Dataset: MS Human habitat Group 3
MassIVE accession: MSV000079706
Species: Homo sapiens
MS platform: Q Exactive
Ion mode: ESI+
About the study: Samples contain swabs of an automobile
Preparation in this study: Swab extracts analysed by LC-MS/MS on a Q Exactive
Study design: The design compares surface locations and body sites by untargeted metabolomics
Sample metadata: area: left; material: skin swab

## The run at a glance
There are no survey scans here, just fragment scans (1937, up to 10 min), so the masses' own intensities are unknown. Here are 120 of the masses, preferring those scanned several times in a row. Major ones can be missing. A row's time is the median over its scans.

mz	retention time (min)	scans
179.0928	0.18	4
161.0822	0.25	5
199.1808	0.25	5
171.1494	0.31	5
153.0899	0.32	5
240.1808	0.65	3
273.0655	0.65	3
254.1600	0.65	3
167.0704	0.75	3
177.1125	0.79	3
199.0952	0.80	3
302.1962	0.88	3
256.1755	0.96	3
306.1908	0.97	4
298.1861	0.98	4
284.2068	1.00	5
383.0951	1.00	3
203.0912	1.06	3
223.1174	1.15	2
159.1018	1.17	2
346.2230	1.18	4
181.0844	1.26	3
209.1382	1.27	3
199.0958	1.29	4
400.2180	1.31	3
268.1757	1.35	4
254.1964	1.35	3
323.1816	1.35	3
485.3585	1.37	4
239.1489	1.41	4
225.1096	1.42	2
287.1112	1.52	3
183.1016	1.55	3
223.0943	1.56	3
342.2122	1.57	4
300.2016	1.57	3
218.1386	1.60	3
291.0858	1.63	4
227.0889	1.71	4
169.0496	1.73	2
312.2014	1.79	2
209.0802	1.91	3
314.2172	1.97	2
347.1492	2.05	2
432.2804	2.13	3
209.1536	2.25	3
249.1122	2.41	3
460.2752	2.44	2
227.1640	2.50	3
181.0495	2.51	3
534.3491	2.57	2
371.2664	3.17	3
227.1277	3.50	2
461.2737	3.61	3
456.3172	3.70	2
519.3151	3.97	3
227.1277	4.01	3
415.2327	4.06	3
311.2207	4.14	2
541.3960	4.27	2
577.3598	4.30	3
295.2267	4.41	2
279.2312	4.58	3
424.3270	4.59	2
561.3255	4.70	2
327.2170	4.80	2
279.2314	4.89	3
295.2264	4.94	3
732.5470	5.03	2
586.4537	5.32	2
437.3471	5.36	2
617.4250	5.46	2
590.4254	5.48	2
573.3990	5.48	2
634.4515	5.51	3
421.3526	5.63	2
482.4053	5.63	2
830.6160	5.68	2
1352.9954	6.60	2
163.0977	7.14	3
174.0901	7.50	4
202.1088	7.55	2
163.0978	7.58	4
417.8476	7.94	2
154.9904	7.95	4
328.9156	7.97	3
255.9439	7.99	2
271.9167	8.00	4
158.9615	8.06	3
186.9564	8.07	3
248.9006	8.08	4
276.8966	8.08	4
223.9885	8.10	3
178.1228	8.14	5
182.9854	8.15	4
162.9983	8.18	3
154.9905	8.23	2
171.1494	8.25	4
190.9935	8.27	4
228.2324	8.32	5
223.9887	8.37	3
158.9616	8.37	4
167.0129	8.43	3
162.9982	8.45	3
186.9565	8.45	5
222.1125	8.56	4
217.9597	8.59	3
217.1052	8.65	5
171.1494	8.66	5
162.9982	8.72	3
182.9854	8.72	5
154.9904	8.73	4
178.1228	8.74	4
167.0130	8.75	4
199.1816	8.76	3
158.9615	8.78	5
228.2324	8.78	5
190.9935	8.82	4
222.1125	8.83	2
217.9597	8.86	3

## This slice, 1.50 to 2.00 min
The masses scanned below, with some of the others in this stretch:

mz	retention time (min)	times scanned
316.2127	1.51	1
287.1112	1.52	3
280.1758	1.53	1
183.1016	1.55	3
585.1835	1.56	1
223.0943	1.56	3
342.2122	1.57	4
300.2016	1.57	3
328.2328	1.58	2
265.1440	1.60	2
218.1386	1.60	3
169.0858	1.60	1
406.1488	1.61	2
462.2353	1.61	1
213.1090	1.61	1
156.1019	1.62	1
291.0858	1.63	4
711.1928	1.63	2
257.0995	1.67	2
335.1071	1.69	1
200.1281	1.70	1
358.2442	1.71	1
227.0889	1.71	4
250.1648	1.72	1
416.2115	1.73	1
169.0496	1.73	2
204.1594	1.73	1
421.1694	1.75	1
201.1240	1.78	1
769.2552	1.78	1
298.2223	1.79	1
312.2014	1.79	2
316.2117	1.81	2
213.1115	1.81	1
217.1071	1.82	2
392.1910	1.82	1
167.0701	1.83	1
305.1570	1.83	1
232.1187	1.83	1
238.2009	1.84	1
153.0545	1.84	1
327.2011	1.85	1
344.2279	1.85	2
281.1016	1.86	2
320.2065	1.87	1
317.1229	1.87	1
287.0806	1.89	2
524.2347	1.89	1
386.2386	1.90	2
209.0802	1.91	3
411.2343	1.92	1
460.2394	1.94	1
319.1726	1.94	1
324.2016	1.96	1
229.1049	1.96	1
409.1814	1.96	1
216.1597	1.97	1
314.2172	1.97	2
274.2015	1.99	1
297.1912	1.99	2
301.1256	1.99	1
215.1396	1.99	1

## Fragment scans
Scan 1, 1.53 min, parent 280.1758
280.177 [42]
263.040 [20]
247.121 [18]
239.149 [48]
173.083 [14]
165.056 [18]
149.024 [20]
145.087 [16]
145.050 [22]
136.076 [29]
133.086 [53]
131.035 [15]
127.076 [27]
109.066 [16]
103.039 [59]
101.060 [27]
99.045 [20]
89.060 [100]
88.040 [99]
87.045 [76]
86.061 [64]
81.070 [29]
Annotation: The ion is C12H26NO6+. Another ion of the same compound would help confirm this.
Assigned peaks:
280.177 C12H26NO6+ precursor
239.149 C10H23O6+ (C2H3N lost)
145.050 C6H9O4+
136.076 C8H10NO+
127.076 C7H11O2+
103.039 C4H7O3+
101.060 C5H9O2+
99.045 C5H7O2+
89.060 C4H9O2+
88.040 C3H6NO2+
87.045 C4H7O2+
86.061 C4H8NO+
81.070 C6H9+

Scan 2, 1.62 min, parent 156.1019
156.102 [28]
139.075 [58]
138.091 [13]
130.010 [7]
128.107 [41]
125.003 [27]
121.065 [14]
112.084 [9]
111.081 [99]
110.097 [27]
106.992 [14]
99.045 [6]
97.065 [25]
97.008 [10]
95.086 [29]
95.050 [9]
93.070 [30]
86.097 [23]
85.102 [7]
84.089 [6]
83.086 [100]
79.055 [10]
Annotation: The ion is C8H14NO2+.
Assigned peaks:
156.102 C8H14NO2+ precursor
139.075 C8H11O2+ (NH3 lost)
138.091 C8H12NO+ (H2O lost)
128.107 C7H14NO+ (CO lost)
121.065 C8H9O+ (H2O + NH3 lost)
111.081 C7H11O+ (CH3NO lost)
110.097 C7H12N+ (CH2O2 lost)
99.045 C5H7O2+ (C3H7N lost)
97.065 C6H9O+ (C2H5NO lost)
95.086 C7H11+ (CH3NO2 lost)
95.050 C6H7O+ (C2H7NO lost)
93.070 C7H9+ (CH5NO2 lost)
86.097 C5H12N+ (C3H2O2 lost)
85.102 C6H13+ (C2HNO2 lost)
83.086 C6H11+ (C2H3NO2 lost)
79.055 C6H7+ (C2H7NO2 lost)

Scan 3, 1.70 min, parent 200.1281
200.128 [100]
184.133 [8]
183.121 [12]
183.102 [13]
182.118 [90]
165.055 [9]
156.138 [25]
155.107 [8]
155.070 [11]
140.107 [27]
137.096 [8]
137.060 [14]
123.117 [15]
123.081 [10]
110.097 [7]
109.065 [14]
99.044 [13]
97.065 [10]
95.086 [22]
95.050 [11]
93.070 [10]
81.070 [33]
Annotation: The ion is C10H18NO3+.
Assigned peaks:
200.128 C10H18NO3+ precursor
183.102 C10H15O3+ (NH3 lost)
182.118 C10H16NO2+ (H2O lost)
156.138 C9H18NO+ (CO2 lost)
155.107 C9H15O2+ (CH3NO lost)
155.070 C8H11O3+ (C2H7N lost)
137.096 C9H13O+ (CH5NO2 lost)
137.060 C8H9O2+
123.117 C9H15+ (CH3NO3 lost)
123.081 C8H11O+ (C2H7NO2 lost)
109.065 C7H9O+ (C3H9NO2 lost)
99.044 C5H7O2+
97.065 C6H9O+
95.086 C7H11+
95.050 C6H7O+
93.070 C7H9+
81.070 C6H9+

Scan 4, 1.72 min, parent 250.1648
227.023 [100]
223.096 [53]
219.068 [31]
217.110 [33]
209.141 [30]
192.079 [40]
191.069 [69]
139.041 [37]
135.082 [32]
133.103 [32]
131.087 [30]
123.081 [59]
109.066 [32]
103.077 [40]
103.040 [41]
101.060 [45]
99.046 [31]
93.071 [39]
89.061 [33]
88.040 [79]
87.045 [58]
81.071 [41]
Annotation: Best ion formula, uncertain: C11H24NO5+. Another ion of the same compound would help confirm this. Much of the strong signal is not assigned to this ion.

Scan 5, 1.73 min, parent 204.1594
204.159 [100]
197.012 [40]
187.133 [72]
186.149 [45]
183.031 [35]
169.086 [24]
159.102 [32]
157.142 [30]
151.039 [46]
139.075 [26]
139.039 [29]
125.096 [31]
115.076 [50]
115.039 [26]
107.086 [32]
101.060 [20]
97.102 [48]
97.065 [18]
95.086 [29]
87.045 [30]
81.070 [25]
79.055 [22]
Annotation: The ion is C10H22NO3+.
Assigned peaks:
204.159 C10H22NO3+ precursor
187.133 C10H19O3+ (NH3 lost)
186.149 C10H20NO2+ (H2O lost)
159.102 C8H15O3+ (C2H7N lost)
125.096 C8H13O+
115.076 C6H11O2+ (C4H11NO lost)
107.086 C8H11+
101.060 C5H9O2+
97.102 C7H13+
97.065 C6H9O+
95.086 C7H11+
87.045 C4H7O2+
81.070 C6H9+
79.055 C6H7+

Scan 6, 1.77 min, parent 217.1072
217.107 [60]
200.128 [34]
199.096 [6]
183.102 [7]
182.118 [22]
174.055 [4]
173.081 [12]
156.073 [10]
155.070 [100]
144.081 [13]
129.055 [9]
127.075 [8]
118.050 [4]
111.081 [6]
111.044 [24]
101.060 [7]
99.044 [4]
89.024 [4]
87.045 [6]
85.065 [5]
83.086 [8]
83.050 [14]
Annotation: Best ion formula, uncertain: C10H17O5+.
Assigned peaks:
217.107 C10H17O5+ precursor
199.096 C10H15O4+ (H2O lost)
173.081 C8H13O4+ (C2H4O lost)
155.070 C8H11O3+ (C2H6O2 lost)
129.055 C6H9O3+ (C4H8O2 lost)
127.075 C7H11O2+ (C3H6O3 lost)
111.081 C7H11O+
111.044 C6H7O2+
101.060 C5H9O2+
89.024 C3H5O3+
87.045 C4H7O2+
85.065 C5H9O+
83.086 C6H11+
83.050 C5H7O+

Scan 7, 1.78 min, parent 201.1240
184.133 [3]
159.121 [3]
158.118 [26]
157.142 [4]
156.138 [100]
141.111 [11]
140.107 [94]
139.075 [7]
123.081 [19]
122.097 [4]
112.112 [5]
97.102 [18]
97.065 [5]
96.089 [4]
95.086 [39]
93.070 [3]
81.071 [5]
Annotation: Best ion formula, uncertain: C9H17N2O3+. The call may need more than this one scan.
Assigned peaks:
158.118 C8H16NO2+ (HNCO lost)
140.107 C8H14NO+ (CH3NO2 lost)
139.075 C8H11O2+ (CH6N2O lost)
123.081 C8H11O+ (CH6N2O2 lost)
122.097 C8H12N+ (CH5NO3 lost)
112.112 C7H14N+ (C2H3NO3 lost)
97.102 C7H13+
97.065 C6H9O+
95.086 C7H11+
81.071 C6H9+

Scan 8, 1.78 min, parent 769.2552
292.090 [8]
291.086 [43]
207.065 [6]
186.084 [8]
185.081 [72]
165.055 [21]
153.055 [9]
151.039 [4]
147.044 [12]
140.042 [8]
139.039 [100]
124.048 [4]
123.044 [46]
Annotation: Best ion formula, uncertain: C35H45O19+.
Assigned peaks:
291.086 C15H15O6+
207.065 C11H11O4+
185.081 C9H13O4+
165.055 C9H9O3+
153.055 C8H9O3+
147.044 C9H7O2+
139.039 C7H7O3+
123.044 C7H7O2+

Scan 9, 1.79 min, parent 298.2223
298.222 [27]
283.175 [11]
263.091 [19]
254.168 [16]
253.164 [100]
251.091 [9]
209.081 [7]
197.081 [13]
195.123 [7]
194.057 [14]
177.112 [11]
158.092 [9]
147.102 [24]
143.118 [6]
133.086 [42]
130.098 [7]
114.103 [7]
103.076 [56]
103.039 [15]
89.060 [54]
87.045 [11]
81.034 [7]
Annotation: Ion C13H32NO6+, likely [M+NH4]+ of C13H28O6; structure open.
Assigned peaks:
298.222 C13H32NO6+ precursor
253.164 C11H25O6+ (C2H7N lost)
195.123 C8H19O5+
147.102 C7H15O3+
103.076 C5H11O2+
103.039 C4H7O3+
89.060 C4H9O2+
87.045 C4H7O2+
81.034 C5H5O+

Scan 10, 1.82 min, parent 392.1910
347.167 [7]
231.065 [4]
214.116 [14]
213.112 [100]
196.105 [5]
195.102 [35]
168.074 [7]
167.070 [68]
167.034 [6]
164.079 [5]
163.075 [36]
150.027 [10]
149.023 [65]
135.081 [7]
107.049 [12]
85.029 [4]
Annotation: Tentatively Dihydrosyringin, COc1cc(CCCO)cc(OC)c1OC1OC(CO)C(O)C(O)C1O or a related isomer (C17H26O9, [M+NH4]+).
Assigned peaks:
213.112 C11H17O4+
195.102 C11H15O3+
167.070 C9H11O3+
167.034 C8H7O4+
163.075 C10H11O2+
149.023 C8H5O3+
135.081 C9H11O+
107.049 C7H7O+

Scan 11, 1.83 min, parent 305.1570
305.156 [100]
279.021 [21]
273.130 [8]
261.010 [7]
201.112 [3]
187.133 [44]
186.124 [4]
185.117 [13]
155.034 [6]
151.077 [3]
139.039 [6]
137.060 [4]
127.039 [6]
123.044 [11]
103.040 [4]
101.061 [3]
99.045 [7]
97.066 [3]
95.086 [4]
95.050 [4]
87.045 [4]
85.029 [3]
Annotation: [M+Na]+ of C12H26O7; best candidate, uncertain: Hexaethylene glycol, OCCOCCOCCOCCOCCOCCO. Another ion of the same compound would help confirm this.
Assigned peaks:
305.156 C12H26NaO7+ precursor
201.112 C10H17O4+
187.133 C10H19O3+
185.117 C10H17O3+
139.039 C7H7O3+
137.060 C8H9O2+
127.039 C6H7O3+
123.044 C7H7O2+
99.045 C5H7O2+
95.086 C7H11+
87.045 C4H7O2+
85.029 C4H5O2+

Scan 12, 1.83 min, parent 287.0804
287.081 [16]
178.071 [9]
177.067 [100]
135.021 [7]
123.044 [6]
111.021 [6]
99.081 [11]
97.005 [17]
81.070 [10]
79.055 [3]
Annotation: Likely CCC1(COP(C)(=O)OC)COP(C)(=O)OC1 (C9H20O6P2, [M+H]+). Class: Organooxygen compounds.
Assigned peaks:
287.081 C9H21O6P2+ precursor
177.067 C7H14O3P+
135.021 C4H8O3P+
123.044 C7H7O2+
111.021 C2H8O3P+
99.081 C6H11O+
97.005 CH6O3P+
81.070 C6H9+
Chance of each structure for C9H20O6P2 [M+H]+:
CCC1(COP(C)(=O)OC)COP(C)(=O)OC1: 0.77
not listed: 0.23

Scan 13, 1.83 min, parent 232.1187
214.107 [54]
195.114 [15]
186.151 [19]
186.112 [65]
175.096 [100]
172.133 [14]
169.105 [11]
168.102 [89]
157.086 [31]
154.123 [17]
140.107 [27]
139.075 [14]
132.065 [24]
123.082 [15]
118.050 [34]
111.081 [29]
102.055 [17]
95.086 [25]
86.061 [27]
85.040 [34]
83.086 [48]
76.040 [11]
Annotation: Level 3: C10H17NO5 | [M+H]+ | Suberyl glycine or isomer | O=C(O)CCCCCCC(O)=NCC(=O)O.
Assigned peaks:
214.107 C10H16NO4+ (H2O lost)
186.112 C9H16NO3+ (CH2O2 lost)
175.096 C8H15O4+ (C2H3NO lost)
168.102 C9H14NO2+ (CH2O2 + H2O lost)
157.086 C8H13O3+ (C2H5NO2 lost)
140.107 C8H14NO+ (C2H4O4 lost)
139.075 C8H11O2+ (C2H7NO3 lost)
111.081 C7H11O+
95.086 C7H11+
83.086 C6H11+
76.040 C2H6NO2+

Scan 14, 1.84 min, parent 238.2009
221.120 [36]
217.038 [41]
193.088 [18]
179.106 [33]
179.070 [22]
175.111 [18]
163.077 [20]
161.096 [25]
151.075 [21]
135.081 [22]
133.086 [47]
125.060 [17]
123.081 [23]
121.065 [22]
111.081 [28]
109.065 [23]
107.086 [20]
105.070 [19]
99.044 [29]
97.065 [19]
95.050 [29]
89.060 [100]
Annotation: Best ion formula, uncertain: C11H28NO4+. This scan alone may not settle the call. Much of the strong signal is not assigned to this ion.

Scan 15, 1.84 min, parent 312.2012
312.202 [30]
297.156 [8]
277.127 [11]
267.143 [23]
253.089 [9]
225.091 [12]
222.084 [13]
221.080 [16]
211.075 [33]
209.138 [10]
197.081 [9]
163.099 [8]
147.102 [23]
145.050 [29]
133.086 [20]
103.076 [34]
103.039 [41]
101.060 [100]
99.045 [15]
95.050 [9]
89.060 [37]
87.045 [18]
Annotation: Ion C13H30NO7+, likely [M+NH4]+ of C13H26O7; structure open. This scan alone may not settle the call.
Assigned peaks:
312.202 C13H30NO7+ precursor
267.143 C11H23O7+ (C2H7N lost)
147.102 C7H15O3+
145.050 C6H9O4+
103.076 C5H11O2+
103.039 C4H7O3+
101.060 C5H9O2+
99.045 C5H7O2+
95.050 C6H7O+
89.060 C4H9O2+
87.045 C4H7O2+

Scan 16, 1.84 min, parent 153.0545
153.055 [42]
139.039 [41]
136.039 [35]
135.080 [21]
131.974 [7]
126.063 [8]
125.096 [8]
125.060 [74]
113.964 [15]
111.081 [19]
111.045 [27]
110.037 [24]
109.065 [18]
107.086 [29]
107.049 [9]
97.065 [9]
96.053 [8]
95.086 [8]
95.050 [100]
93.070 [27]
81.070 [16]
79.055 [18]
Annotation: The ion is C8H9O3+. May be an in-source fragment.
Assigned peaks:
153.055 C8H9O3+ precursor
139.039 C7H7O3+ (CH2 lost)
125.060 C7H9O2+ (CO lost)
111.045 C6H7O2+ (C2H2O lost)
110.037 C6H6O2+•
109.065 C7H9O+ (CO2 lost)
107.049 C7H7O+ (CH2O2 lost)
97.065 C6H9O+ (C2O2 lost)
95.050 C6H7O+ (C2H2O2 lost)
81.070 C6H9+ (C2O3 lost)
79.055 C6H7+ (C2H2O3 lost)

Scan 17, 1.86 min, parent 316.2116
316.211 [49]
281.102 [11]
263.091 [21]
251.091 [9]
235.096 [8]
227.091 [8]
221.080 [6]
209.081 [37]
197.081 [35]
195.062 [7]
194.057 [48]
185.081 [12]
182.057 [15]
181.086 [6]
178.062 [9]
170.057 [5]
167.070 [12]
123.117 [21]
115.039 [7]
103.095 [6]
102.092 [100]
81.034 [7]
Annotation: The ion is C16H30NO5+. This scan alone may not settle the call.

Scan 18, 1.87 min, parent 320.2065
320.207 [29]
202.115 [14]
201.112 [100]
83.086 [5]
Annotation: Best ion formula, uncertain: C15H30NO6+. Another ion of the same compound would help confirm this.
Assigned peaks:
320.207 C15H30NO6+ precursor
201.112 C10H17O4+
83.086 C6H11+

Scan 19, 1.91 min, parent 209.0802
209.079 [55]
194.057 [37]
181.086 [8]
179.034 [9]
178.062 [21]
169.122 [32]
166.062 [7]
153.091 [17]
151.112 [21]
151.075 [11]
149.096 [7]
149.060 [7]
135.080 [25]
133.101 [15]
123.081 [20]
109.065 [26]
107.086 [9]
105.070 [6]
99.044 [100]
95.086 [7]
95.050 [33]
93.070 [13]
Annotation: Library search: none. Tentative formulas, best first: C11H13O4+ 0.72. If C11H13O4+: peaks explained: 181.086 C10H13O3+, 179.034 C9H7O4+, 153.091 C9H13O2+, 151.075 C9H11O2+, 149.060 C9H9O2+, 135.080 C9H11O+, 123.081 C8H11O+, 109.065 C7H9O+, 107.086 C8H11+, 105.070 C8H9+, 99.044 C5H7O2+, 95.086 C7H11+, 95.050 C6H7O+, 93.070 C7H9+. Neutral losses: C2H2O3 to 135.080, C3H2O3 to 123.081.

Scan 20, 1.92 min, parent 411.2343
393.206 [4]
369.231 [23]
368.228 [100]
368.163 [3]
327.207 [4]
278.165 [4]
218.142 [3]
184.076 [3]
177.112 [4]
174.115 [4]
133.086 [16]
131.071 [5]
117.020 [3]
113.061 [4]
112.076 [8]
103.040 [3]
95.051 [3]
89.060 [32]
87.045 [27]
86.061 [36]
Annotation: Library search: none. Tentative formulas, best first: C17H35N2O9+ 0.11. By mass alone: 112.076 C6H10NO+, 89.060 C4H9O2+, 87.045 C4H7O2+, 86.061 C4H8NO+.

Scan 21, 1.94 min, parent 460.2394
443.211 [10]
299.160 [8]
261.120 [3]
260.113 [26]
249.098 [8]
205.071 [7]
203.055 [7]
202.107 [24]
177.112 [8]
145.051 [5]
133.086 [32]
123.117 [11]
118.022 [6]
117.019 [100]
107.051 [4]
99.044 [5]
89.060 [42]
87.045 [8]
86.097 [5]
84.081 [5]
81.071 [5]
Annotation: The ion is C18H38NO12+. Class: Carboxylic acids and derivatives.
Assigned peaks:
443.211 C18H35O12+ (NH3 lost)
249.098 C10H17O7+
205.071 C8H13O6+
203.055 C8H11O6+
202.107 C9H16NO4+
123.117 C9H15+
117.019 C4H5O4+
99.044 C5H7O2+
89.060 C4H9O2+
87.045 C4H7O2+
81.071 C6H9+

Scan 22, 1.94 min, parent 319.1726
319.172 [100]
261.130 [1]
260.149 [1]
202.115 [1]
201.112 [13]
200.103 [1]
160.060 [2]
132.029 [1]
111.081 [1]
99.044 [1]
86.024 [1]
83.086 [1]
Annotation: Ion C13H28NaO7+, likely [M+Na]+ of C13H28O7; structure open. Class: Organooxygen compounds. Another ion of the same compound would help confirm this.
Assigned peaks:
319.172 C13H28NaO7+ precursor
261.130 C10H22NaO6+ (C3H6O lost)
201.112 C10H17O4+
111.081 C7H11O+
99.044 C5H7O2+
83.086 C6H11+

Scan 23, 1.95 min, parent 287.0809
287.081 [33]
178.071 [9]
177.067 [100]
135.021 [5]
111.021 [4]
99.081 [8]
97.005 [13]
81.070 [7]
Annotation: Likely CCC1(COP(C)(=O)OC)COP(C)(=O)OC1 (C9H20O6P2, [M+H]+).
Assigned peaks:
287.081 C9H21O6P2+ precursor
177.067 C7H14O3P+
135.021 C4H8O3P+
111.021 C2H8O3P+
99.081 C6H11O+
97.005 CH6O3P+
81.070 C6H9+
Chance of each structure for C9H20O6P2 [M+H]+:
CCC1(COP(C)(=O)OC)COP(C)(=O)OC1: 0.78
not listed: 0.22

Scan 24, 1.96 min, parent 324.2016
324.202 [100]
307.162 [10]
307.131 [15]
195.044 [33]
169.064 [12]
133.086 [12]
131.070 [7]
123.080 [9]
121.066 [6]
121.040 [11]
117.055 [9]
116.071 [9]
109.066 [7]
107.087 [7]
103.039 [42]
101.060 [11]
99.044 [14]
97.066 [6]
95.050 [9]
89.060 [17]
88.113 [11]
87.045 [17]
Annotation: Best ion formula, uncertain: C14H30NO7+. Another ion of the same compound would help confirm this.

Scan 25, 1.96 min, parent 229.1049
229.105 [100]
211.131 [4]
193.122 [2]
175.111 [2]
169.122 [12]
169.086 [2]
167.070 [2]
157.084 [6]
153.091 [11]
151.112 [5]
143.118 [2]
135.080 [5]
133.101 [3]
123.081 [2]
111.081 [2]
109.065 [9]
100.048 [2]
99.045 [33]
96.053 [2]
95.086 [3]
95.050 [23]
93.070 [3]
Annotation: Best ion formula, uncertain: C9H18NaO5+. The call may need more than this one scan.
Assigned peaks:
229.105 C9H18NaO5+ precursor
169.086 C9H13O3+
157.084 C6H14NaO3+ (C3H4O2 lost)
153.091 C9H13O2+
135.080 C9H11O+
123.081 C8H11O+
111.081 C7H11O+
109.065 C7H9O+
99.045 C5H7O2+
95.086 C7H11+
95.050 C6H7O+
93.070 C7H9+

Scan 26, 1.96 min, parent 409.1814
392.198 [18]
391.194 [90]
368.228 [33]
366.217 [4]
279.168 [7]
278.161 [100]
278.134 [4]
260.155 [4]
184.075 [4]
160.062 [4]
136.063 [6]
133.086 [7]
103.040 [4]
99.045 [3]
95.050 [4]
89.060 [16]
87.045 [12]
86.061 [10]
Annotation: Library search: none. Formula: undetermined. By mass alone: 89.060 C4H9O2+, 87.045 C4H7O2+, 86.061 C4H8NO+.

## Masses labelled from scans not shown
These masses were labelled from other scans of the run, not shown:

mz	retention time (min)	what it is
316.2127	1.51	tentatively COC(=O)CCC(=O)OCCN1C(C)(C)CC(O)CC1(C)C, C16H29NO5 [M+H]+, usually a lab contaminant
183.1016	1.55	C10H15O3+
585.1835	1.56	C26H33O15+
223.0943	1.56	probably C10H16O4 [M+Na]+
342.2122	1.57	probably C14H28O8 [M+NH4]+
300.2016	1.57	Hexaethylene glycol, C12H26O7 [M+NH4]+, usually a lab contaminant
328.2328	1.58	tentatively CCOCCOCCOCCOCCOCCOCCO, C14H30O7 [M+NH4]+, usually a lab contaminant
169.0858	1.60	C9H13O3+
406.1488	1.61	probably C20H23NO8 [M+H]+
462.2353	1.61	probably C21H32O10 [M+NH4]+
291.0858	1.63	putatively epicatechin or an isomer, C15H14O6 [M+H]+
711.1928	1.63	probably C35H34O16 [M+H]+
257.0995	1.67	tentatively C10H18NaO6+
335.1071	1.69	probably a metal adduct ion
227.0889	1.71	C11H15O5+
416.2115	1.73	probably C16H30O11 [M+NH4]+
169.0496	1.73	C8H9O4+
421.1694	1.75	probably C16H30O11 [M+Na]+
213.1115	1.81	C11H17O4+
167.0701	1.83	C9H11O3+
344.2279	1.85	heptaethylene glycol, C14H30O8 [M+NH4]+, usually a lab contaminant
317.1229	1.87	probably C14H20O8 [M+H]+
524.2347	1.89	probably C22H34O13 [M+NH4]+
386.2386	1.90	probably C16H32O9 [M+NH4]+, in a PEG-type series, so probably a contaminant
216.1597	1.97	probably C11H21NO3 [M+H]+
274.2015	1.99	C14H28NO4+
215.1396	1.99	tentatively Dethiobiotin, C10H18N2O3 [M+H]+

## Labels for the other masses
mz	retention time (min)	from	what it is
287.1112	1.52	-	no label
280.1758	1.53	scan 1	probably C12H26NO6+
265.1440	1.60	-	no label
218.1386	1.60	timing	probably [M+NH4]+ of the molecule that gives 223.0943 (C10H16O4)
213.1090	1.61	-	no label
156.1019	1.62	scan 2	C8H14NO2+
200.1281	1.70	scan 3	C10H18NO3+
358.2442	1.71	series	likely a PEG-type polymer or detergent, one of a series 44.026 Da apart in neutral mass
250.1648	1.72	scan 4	tentatively C11H24NO5+ (the spectrum may be mixed)
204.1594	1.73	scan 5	C10H22NO3+
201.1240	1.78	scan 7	tentatively C9H17N2O3+
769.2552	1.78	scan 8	tentatively C35H45O19+
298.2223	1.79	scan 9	probably C13H28O6 [M+NH4]+, in a PEG-type series, so probably a contaminant
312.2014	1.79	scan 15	probably C13H26O7 [M+NH4]+
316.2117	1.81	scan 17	probably C16H30NO5+
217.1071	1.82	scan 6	tentatively C10H17O5+
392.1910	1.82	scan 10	tentatively Dihydrosyringin or an isomer, C17H26O9 [M+NH4]+
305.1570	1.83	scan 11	tentatively Hexaethylene glycol, C12H26O7 [M+Na]+, usually a lab contaminant
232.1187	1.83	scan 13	tentatively Suberyl glycine or an isomer, C10H17NO5 [M+H]+
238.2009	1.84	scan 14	tentatively C11H28NO4+ (the spectrum may be mixed)
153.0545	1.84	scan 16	C8H9O3+
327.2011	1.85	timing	probably [M+H]+ of the molecule that gives 344.2279 (heptaethylene glycol), usually a lab contaminant
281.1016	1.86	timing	probably [M+H-2H2O]+ of the molecule that gives 317.1229 (C14H20O8)
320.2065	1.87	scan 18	tentatively C15H30NO6+
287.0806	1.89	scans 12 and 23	likely CCC1(COP(C)(=O)OC)COP(C)(=O)OC1, C9H20O6P2 [M+H]+, usually a lab contaminant
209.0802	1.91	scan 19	no label
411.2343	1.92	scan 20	no label
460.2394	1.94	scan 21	C18H38NO12+
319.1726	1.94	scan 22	probably C13H28O7 [M+Na]+
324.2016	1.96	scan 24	tentatively C14H30NO7+
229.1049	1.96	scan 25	tentatively C9H18NaO5+
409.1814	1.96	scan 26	no label
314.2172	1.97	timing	probably [M+NH4]+ of the molecule that gives 319.1726 (C13H28O7)
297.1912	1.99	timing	probably [M+H]+ of the molecule that gives 319.1726 (C13H28O7)
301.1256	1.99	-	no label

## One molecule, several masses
- At 1.56 min, 2 masses probably come from one molecule, C10H16O4: 223.0943 [M+Na]+ and 218.1386 [M+NH4]+.
- At 1.85 min, 2 masses probably come from one molecule, heptaethylene glycol (C14H30O8), usually a lab contaminant: 344.2279 [M+NH4]+ and 327.2011 [M+H]+.
- At 1.87 min, 2 masses probably come from one molecule, C14H20O8: 317.1229 [M+H]+ and 281.1016 [M+H-2H2O]+.
- At 1.94 min, 3 masses probably come from one molecule, C13H28O7: 319.1726 [M+Na]+, 297.1912 [M+H]+ and 314.2172 [M+NH4]+.